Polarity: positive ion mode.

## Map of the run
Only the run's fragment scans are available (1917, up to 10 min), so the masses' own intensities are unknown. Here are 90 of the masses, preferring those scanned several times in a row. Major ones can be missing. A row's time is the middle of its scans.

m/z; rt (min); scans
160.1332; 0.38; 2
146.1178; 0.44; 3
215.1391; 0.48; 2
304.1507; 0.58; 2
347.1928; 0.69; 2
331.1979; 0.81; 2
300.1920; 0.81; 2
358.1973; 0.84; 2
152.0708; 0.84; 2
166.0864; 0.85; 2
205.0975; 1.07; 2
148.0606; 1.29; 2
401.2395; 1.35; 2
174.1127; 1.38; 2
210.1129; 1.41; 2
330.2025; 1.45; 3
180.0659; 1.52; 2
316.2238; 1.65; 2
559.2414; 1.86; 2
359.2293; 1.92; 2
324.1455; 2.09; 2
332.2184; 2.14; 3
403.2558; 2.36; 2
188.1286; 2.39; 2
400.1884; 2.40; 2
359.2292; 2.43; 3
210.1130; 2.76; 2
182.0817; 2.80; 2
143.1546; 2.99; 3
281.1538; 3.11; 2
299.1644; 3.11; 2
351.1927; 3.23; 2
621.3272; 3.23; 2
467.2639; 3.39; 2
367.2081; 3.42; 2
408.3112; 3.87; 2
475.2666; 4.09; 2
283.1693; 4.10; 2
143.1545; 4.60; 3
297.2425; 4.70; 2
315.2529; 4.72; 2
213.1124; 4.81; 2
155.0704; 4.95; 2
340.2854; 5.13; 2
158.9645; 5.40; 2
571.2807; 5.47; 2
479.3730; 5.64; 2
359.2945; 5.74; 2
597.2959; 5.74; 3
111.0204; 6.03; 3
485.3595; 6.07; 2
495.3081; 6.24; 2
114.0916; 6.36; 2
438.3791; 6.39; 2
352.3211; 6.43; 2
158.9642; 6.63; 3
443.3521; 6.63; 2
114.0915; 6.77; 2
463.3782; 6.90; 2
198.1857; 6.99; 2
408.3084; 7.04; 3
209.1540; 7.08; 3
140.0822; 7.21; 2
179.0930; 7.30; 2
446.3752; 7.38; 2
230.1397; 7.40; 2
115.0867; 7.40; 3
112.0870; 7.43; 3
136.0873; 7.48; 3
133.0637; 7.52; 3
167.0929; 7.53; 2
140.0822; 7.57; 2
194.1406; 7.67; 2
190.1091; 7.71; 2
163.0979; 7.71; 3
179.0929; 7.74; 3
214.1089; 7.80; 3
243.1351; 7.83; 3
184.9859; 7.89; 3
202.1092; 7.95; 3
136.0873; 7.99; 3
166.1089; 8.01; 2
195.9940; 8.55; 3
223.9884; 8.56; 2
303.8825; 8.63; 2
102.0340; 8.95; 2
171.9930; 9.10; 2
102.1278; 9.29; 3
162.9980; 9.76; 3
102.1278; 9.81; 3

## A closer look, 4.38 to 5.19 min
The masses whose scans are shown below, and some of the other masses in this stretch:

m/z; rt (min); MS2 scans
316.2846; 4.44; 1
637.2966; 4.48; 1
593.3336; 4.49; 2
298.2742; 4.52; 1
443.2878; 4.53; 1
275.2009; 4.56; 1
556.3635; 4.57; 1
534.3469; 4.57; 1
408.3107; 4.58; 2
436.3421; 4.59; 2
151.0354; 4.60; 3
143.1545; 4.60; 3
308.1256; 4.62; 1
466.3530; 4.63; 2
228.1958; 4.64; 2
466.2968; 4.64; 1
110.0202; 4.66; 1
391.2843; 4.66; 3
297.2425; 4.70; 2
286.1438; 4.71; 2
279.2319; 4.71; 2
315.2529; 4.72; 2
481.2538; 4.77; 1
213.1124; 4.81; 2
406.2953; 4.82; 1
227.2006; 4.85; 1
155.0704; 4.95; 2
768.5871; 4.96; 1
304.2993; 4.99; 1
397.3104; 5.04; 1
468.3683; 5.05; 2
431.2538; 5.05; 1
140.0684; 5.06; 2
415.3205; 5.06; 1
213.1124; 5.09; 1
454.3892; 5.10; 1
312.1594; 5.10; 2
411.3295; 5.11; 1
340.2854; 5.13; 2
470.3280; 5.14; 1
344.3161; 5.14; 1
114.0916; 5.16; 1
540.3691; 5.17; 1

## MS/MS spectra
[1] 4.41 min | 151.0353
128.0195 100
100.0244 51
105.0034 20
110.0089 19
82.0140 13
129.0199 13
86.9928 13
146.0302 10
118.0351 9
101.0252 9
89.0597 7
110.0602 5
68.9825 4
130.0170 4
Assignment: Reads as magnesium adduct ion (MgC5H7N2O2+). Estimated probability 0.79.

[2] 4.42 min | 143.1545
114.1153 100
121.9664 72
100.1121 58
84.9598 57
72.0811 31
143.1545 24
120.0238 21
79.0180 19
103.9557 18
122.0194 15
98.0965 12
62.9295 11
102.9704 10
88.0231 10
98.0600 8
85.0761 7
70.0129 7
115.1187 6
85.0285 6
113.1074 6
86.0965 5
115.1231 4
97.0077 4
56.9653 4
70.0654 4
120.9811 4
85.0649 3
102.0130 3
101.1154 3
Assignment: C8H19N2+; most likely C8H18N2 as [M+H]+. No structure assigned.

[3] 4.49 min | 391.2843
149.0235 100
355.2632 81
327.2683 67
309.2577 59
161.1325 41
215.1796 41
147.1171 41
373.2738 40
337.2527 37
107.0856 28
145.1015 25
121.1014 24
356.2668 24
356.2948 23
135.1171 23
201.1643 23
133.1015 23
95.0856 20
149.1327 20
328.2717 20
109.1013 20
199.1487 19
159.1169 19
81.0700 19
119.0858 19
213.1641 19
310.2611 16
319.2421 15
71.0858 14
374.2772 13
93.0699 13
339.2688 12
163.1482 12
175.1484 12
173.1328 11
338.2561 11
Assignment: Composition C24H39O4+; not identified further. Estimated probability 1.00. Likely class: Steroids and steroid derivatives.
Fragment ions: 71.0858 = C5H11+; 81.0700 = C6H9+; 93.0699 = C7H9+; 95.0856 = C7H11+; 107.0856 = C8H11+; 109.1013 = C8H13+; 119.0858 = C9H11+; 121.1014 = C9H13+; 133.1015 = C10H13+; 135.1171 = C10H15+; 145.1015 = C11H13+; 147.1171 = C11H15+; 149.0235 = C8H5O3+; 149.1327 = C11H17+; 159.1169 = C12H15+; 161.1325 = C12H17+; 163.1482 = C12H19+; 173.1328 = C13H17+; 175.1484 = C13H19+; 199.1487 = C15H19+; 201.1643 = C15H21+; 213.1641 = C16H21+; 215.1796 = C16H23+; 309.2577 = C23H33+; 319.2421 = C24H31+; 327.2683 = C23H35O+; 337.2527 = C24H33O+; 355.2632 = C24H35O2+; 373.2738 = C24H37O3+

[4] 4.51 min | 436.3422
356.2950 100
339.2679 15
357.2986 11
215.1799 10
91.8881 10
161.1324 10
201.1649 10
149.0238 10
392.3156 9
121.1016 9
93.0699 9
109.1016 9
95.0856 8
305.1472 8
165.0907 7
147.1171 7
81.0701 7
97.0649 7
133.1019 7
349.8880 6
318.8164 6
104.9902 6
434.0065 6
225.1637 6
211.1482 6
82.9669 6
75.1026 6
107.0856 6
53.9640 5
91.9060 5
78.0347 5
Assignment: C26H46NO4+; most likely C26H45NO4 as [M+H]+. No structure assigned. Estimated probability 0.82. Likely class: Steroids and steroid derivatives.
Fragment ions: 78.0347 = C5H4N+; 81.0701 = C6H9+; 93.0699 = C7H9+; 95.0856 = C7H11+; 97.0649 = C6H9O+; 107.0856 = C8H11+; 109.1016 = C8H13+; 121.1016 = C9H13+; 133.1019 = C10H13+; 147.1171 = C11H15+; 149.0238 = C8H5O3+; 161.1324 = C12H17+; 165.0907 = C10H13O2+; 201.1649 = C15H21+; 211.1482 = C16H19+; 215.1799 = C16H23+; 225.1637 = C17H21+; 339.2679 = C24H35O+; 356.2950 = C24H38NO+; 392.3156 = C24H42NO3+
Candidates for C26H45NO4 [M+H]+, with the chance of each: CC(CCC(=O)OCCN)C1CCC2C3CCC4CC(O)CCC4(C)C3CC(O)C12C (in silico): 10%; CC(CCC(=O)OCCN)C1CCC2C3C(O)CC4CCCCC4(C)C3CC(O)C12C (in silico): 7%; not listed: 83%

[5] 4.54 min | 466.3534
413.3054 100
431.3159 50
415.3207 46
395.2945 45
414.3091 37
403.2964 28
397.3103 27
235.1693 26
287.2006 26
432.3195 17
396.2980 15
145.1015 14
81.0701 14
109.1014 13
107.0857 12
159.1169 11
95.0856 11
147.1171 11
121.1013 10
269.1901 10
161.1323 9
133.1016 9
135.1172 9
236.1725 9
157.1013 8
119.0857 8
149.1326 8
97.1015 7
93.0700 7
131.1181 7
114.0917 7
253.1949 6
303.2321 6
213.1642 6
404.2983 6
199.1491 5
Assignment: C27H48NO5+; most likely C27H44O5 as [M+NH4]+. No structure assigned. Estimated probability 0.95. Likely class: Steroids and steroid derivatives.
Fragment ions: 81.0701 = C6H9+; 93.0700 = C7H9+; 95.0856 = C7H11+; 97.1015 = C7H13+; 107.0857 = C8H11+; 109.1014 = C8H13+; 119.0857 = C9H11+; 121.1013 = C9H13+; 133.1016 = C10H13+; 135.1172 = C10H15+; 145.1015 = C11H13+; 147.1171 = C11H15+; 149.1326 = C11H17+; 157.1013 = C12H13+; 159.1169 = C12H15+; 161.1323 = C12H17+; 199.1491 = C15H19+; 213.1642 = C16H21+; 235.1693 = C15H23O2+; 253.1949 = C19H25+; 303.2321 = C20H31O2+; 395.2945 = C27H39O2+; 413.3054 = C27H41O3+; 431.3159 = C27H43O4+

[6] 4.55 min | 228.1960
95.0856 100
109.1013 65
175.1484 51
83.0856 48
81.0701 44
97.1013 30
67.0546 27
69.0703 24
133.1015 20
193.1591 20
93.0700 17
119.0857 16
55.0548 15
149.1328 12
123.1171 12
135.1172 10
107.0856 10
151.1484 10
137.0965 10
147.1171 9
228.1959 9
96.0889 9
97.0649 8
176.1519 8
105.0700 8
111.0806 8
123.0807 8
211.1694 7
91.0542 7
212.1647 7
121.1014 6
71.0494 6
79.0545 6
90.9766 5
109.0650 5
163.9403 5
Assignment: Composition C13H26NO2+; not identified further. Estimated probability 1.00. Likely class: Fatty Acyls.
Fragment ions: 55.0548 = C4H7+; 67.0546 = C5H7+; 69.0703 = C5H9+; 71.0494 = C4H7O+; 79.0545 = C6H7+; 81.0701 = C6H9+; 83.0856 = C6H11+; 91.0542 = C7H7+; 93.0700 = C7H9+; 95.0856 = C7H11+; 97.0649 = C6H9O+; 97.1013 = C7H13+; 105.0700 = C8H9+; 107.0856 = C8H11+; 109.0650 = C7H9O+; 109.1013 = C8H13+; 111.0806 = C7H11O+; 119.0857 = C9H11+; 121.1014 = C9H13+; 123.0807 = C8H11O+; 123.1171 = C9H15+; 133.1015 = C10H13+; 135.1172 = C10H15+; 147.1171 = C11H15+; 149.1328 = C11H17+; 151.1484 = C11H19+; 175.1484 = C13H19+; 193.1591 = C13H21O+; 211.1694 = C13H23O2+; 212.1647 = C12H22NO2+; 228.1959 = C13H26NO2+ precursor

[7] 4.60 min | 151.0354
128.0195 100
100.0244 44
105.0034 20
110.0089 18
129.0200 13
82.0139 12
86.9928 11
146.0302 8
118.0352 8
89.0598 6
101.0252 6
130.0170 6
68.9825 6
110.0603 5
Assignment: Reads as magnesium adduct ion (MgC5H7N2O2+). Estimated probability 0.79.

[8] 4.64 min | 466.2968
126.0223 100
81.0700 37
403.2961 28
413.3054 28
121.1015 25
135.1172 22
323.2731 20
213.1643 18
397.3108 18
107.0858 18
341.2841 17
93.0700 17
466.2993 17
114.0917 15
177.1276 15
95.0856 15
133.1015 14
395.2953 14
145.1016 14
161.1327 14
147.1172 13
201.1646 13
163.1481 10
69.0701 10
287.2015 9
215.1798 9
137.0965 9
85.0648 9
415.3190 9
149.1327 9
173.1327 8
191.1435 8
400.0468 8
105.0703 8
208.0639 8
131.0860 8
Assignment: Small ions: 173.1327 C13H17+, 163.1481 C12H19+, 161.1327 C12H17+, 149.1327 C11H17+, 147.1172 C11H15+, 145.1016 C11H13+, 137.0965 C9H13O+, 135.1172 C10H15+, 133.1015 C10H13+, 131.0860 C10H11+, 121.1015 C9H13+, 114.0917 C6H12NO+, 107.0858 C8H11+, 105.0703 C8H9+, 95.0856 C7H11+, 93.0700 C7H9+, 85.0648 C5H9O+, 81.0700 C6H9+, 69.0701 C5H9+. Formula: undetermined. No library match.

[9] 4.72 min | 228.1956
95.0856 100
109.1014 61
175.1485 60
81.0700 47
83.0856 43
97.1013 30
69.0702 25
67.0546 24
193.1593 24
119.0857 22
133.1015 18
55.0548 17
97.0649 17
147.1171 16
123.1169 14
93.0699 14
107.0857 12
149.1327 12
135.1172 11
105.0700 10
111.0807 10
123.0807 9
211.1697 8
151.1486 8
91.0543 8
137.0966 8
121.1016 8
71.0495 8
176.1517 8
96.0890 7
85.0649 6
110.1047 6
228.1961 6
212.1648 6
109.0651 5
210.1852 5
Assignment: Composition C13H26NO2+; not identified further. Estimated probability 1.00. Likely class: Fatty Acyls.
Fragment ions: 55.0548 = C4H7+; 67.0546 = C5H7+; 69.0702 = C5H9+; 71.0495 = C4H7O+; 81.0700 = C6H9+; 83.0856 = C6H11+; 85.0649 = C5H9O+; 91.0543 = C7H7+; 93.0699 = C7H9+; 95.0856 = C7H11+; 97.0649 = C6H9O+; 97.1013 = C7H13+; 105.0700 = C8H9+; 107.0857 = C8H11+; 109.0651 = C7H9O+; 109.1014 = C8H13+; 111.0807 = C7H11O+; 119.0857 = C9H11+; 121.1016 = C9H13+; 123.0807 = C8H11O+; 123.1169 = C9H15+; 133.1015 = C10H13+; 135.1172 = C10H15+; 147.1171 = C11H15+; 149.1327 = C11H17+; 151.1486 = C11H19+; 175.1485 = C13H19+; 193.1593 = C13H21O+; 210.1852 = C13H24NO+; 211.1697 = C13H23O2+; 212.1648 = C12H22NO2+; 228.1961 = C13H26NO2+ precursor

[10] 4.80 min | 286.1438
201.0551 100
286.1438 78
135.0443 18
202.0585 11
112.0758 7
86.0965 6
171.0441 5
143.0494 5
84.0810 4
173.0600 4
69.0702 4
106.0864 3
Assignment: Putatively Piperine (C17H19NO3, [M+H]+): O=C(C=CC=Cc1ccc2c(c1)OCO2)N1CCCCC1. Compound class: Alkaloids and derivatives.
Fragment ions: 69.0702 = C5H9+; 84.0810 = C5H10N+ tetrahydropyridinium (piperidine type); 86.0965 = C5H12N+ from *N1CCCCC1; 112.0758 = C6H10NO+ from *C(=O)N1CCCCC1; 135.0443 = C8H7O2+; 143.0494 = C10H7O+; 171.0441 = C11H7O2+; 173.0600 = C11H9O2+ from *C=CC=Cc1ccc2c(c1)OCO2; 201.0551 = C12H9O3+ from *C(=O)C=CC=Cc1ccc2c(c1)OCO2; 286.1438 = C17H20NO3+ precursor

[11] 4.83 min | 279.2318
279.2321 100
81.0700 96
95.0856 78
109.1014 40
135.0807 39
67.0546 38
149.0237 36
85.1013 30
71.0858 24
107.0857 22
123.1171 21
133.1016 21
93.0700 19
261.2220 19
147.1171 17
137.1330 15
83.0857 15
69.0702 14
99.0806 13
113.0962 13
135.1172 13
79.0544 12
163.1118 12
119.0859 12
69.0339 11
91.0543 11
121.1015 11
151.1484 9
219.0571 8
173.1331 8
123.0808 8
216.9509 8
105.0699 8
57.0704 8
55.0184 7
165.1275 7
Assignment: Composition C18H31O2+; not identified further. Estimated probability 1.00. Likely class: Fatty Acyls. Possibly formed in the source.
Fragment ions: 55.0184 = C3H3O+; 57.0704 = C4H9+; 67.0546 = C5H7+; 69.0339 = C4H5O+; 69.0702 = C5H9+; 71.0858 = C5H11+; 79.0544 = C6H7+; 81.0700 = C6H9+; 83.0857 = C6H11+; 85.1013 = C6H13+; 91.0543 = C7H7+; 93.0700 = C7H9+; 95.0856 = C7H11+; 99.0806 = C6H11O+; 105.0699 = C8H9+; 107.0857 = C8H11+; 109.1014 = C8H13+; 113.0962 = C7H13O+; 119.0859 = C9H11+; 121.1015 = C9H13+; 123.0808 = C8H11O+; 123.1171 = C9H15+; 133.1016 = C10H13+; 135.0807 = C9H11O+; 135.1172 = C10H15+; 137.1330 = C10H17+; 147.1171 = C11H15+; 151.1484 = C11H19+; 163.1118 = C11H15O+; 165.1275 = C11H17O+; 261.2220 = C18H29O+; 279.2321 = C18H31O2+ precursor

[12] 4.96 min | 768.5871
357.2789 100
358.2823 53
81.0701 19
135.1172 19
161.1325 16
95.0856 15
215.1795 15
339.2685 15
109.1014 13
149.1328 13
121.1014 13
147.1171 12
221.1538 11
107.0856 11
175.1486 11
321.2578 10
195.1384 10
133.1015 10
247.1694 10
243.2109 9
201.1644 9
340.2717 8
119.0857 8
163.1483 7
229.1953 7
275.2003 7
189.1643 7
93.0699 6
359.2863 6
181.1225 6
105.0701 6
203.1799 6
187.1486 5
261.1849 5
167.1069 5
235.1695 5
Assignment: Small ions: 163.1483 C12H19+, 161.1325 C12H17+, 149.1328 C11H17+, 147.1171 C11H15+, 135.1172 C10H15+, 133.1015 C10H13+, 121.1014 C9H13+, 119.0857 C9H11+, 109.1014 C8H13+, 107.0856 C8H11+, 105.0701 C8H9+, 95.0856 C7H11+, 93.0699 C7H9+, 81.0701 C6H9+. Formula: undetermined. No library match.

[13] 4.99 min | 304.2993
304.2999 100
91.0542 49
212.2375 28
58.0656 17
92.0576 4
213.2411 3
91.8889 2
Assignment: [M]+ of C21H38N: Benzododecinium, CCCCCCCCCCCC[N+](C)(C)Cc1ccccc1, or an isomer much like it. Estimated probability 0.94.
Fragment ions: 58.0656 = C3H8N+; 91.0542 = C7H7+; 212.2375 = C14H30N+; 304.2999 = C21H38N+ precursor

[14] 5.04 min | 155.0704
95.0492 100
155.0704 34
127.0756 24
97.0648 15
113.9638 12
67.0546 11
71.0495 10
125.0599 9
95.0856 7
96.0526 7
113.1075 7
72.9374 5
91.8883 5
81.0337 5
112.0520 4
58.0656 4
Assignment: Composition C8H11O3+; not identified further. Estimated probability 1.00.
Fragment ions: 67.0546 = C5H7+; 71.0495 = C4H7O+; 81.0337 = C5H5O+; 95.0492 = C6H7O+; 97.0648 = C6H9O+; 125.0599 = C7H9O2+; 127.0756 = C7H11O2+; 155.0704 = C8H11O3+ precursor

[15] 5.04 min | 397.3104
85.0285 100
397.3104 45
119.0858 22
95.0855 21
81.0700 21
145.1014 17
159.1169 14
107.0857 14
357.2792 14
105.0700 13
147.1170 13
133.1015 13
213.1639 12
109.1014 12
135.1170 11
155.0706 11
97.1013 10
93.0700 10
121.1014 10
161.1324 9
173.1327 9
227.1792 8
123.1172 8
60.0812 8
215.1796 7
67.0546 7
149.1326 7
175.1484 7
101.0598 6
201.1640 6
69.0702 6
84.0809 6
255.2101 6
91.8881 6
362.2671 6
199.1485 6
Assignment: Composition C27H41O2+; not identified further. Estimated probability 0.91.
Fragment ions: 67.0546 = C5H7+; 69.0702 = C5H9+; 81.0700 = C6H9+; 85.0285 = C4H5O2+; 93.0700 = C7H9+; 95.0855 = C7H11+; 97.1013 = C7H13+; 101.0598 = C5H9O2+; 105.0700 = C8H9+; 107.0857 = C8H11+; 109.1014 = C8H13+; 119.0858 = C9H11+; 121.1014 = C9H13+; 123.1172 = C9H15+; 133.1015 = C10H13+; 135.1170 = C10H15+; 145.1014 = C11H13+; 147.1170 = C11H15+; 149.1326 = C11H17+; 159.1169 = C12H15+; 161.1324 = C12H17+; 173.1327 = C13H17+; 175.1484 = C13H19+; 199.1485 = C15H19+; 201.1640 = C15H21+; 213.1639 = C16H21+; 215.1796 = C16H23+; 227.1792 = C17H23+; 255.2101 = C19H27+; 357.2792 = C24H37O2+; 397.3104 = C27H41O2+ precursor

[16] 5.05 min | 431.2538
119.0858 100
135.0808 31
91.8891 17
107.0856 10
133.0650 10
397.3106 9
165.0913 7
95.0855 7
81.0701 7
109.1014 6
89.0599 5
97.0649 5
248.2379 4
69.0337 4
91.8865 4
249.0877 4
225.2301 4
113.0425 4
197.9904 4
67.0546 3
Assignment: Small ions: 165.0913 C10H13O2+, 135.0808 C9H11O+, 119.0858 C9H11+, 109.1014 C8H13+, 107.0856 C8H11+, 95.0855 C7H11+, 89.0599 C4H9O2+, 81.0701 C6H9+. Formula candidates: C24H35N2O5+ 0.43. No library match.

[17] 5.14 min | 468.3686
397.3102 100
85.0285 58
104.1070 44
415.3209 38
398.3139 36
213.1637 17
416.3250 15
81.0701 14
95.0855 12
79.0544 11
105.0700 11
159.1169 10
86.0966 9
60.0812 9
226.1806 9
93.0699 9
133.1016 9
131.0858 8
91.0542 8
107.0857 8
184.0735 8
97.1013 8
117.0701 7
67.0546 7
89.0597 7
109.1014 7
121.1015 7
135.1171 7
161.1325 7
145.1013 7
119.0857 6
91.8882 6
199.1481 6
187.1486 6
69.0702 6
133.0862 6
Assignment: Level 3: CAR 20:2;O | C27H49NO5 | [M+H]+.
Fragment ions: 60.0812 = C3H10N+; 67.0546 = C5H7+; 69.0702 = C5H9+; 79.0544 = C6H7+; 81.0701 = C6H9+; 85.0285 = C4H5O2+; 86.0966 = C5H12N+; 91.0542 = C7H7+; 93.0699 = C7H9+; 95.0855 = C7H11+; 97.1013 = C7H13+; 104.1070 = C5H14NO+; 105.0700 = C8H9+; 107.0857 = C8H11+; 109.1014 = C8H13+; 117.0701 = C9H9+; 119.0857 = C9H11+; 121.1015 = C9H13+; 131.0858 = C10H11+; 133.1016 = C10H13+; 135.1171 = C10H15+; 145.1013 = C11H13+; 159.1169 = C12H15+; 161.1325 = C12H17+; 187.1486 = C14H19+; 199.1481 = C15H19+; 213.1637 = C16H21+; 226.1806 = C13H24NO2+; 397.3102 = C27H41O2+; 415.3209 = C27H43O3+

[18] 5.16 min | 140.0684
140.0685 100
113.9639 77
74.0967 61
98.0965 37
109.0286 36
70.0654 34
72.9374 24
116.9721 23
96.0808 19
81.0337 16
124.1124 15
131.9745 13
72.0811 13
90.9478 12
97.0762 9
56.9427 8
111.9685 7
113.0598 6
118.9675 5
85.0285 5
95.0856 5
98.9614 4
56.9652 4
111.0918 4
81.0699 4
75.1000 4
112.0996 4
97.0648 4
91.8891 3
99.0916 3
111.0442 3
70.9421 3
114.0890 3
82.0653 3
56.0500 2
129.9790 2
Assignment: Small ions: 72.0811 C4H10N+, 70.0654 C4H8N+. Formula: undetermined. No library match.

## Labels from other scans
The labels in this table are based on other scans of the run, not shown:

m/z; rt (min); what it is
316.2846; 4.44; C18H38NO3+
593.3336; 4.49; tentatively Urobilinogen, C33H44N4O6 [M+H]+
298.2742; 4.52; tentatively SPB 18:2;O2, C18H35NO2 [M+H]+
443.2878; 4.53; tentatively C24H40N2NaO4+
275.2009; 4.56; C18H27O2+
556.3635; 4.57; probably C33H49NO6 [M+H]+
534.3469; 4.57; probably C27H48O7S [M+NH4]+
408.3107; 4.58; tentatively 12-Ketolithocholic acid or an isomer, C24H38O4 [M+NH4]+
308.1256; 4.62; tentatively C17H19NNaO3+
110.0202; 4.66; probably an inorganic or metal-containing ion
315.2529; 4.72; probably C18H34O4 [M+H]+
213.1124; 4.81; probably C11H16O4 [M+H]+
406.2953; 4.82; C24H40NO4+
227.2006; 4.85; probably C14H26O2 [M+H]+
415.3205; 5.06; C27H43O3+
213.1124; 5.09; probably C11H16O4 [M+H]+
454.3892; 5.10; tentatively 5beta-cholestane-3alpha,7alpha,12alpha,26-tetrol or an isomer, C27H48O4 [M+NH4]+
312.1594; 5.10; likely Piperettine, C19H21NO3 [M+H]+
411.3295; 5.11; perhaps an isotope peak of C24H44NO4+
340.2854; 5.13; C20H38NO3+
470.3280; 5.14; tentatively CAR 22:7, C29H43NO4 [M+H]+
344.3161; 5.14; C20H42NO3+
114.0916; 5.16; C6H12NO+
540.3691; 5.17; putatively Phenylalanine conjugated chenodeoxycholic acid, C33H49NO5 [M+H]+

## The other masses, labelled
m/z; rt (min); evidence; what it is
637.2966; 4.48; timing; probably [M+2Na-H]+ of the molecule that gives 593.3336 (tentatively Urobilinogen)
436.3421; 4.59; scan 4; probably C26H45NO4 [M+H]+
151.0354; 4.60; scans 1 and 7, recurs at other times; probably a magnesium adduct ion (perhaps background, or a peak's tail)
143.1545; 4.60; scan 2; probably C8H18N2 [M+H]+
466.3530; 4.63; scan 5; probably C27H44O5 [M+NH4]+
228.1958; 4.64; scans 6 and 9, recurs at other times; C13H26NO2+ (perhaps background, or a peak's tail)
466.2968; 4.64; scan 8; unassigned
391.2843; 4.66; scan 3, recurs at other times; C24H39O4+ (perhaps background, or a peak's tail)
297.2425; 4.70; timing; probably [M+H-H2O]+ of the molecule that gives 315.2529 (C18H34O4)
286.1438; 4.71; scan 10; putatively Piperine, C17H19NO3 [M+H]+
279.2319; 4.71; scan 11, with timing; probably [M+H-2H2O]+ of the molecule that gives 315.2529 (C18H34O4)
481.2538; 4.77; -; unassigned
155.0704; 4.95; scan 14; C8H11O3+
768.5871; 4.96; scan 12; unassigned
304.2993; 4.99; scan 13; Benzododecinium or an isomer, C21H38N [M]+, usually a lab contaminant
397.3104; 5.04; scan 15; C27H41O2+
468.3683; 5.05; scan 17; CAR 20:2;O, C27H49NO5 [M+H]+
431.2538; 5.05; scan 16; unassigned
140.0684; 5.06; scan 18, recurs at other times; unassigned (perhaps background, or a peak's tail)

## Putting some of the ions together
- At 4.49 min, 2 masses probably come from one molecule, tentatively Urobilinogen (C33H44N4O6): 593.3336 [M+H]+ and 637.2966 [M+2Na-H]+.
- At 4.72 min, 3 masses probably come from one molecule, C18H34O4: 315.2529 [M+H]+, 297.2425 [M+H-H2O]+ and 279.2319 [M+H-2H2O]+.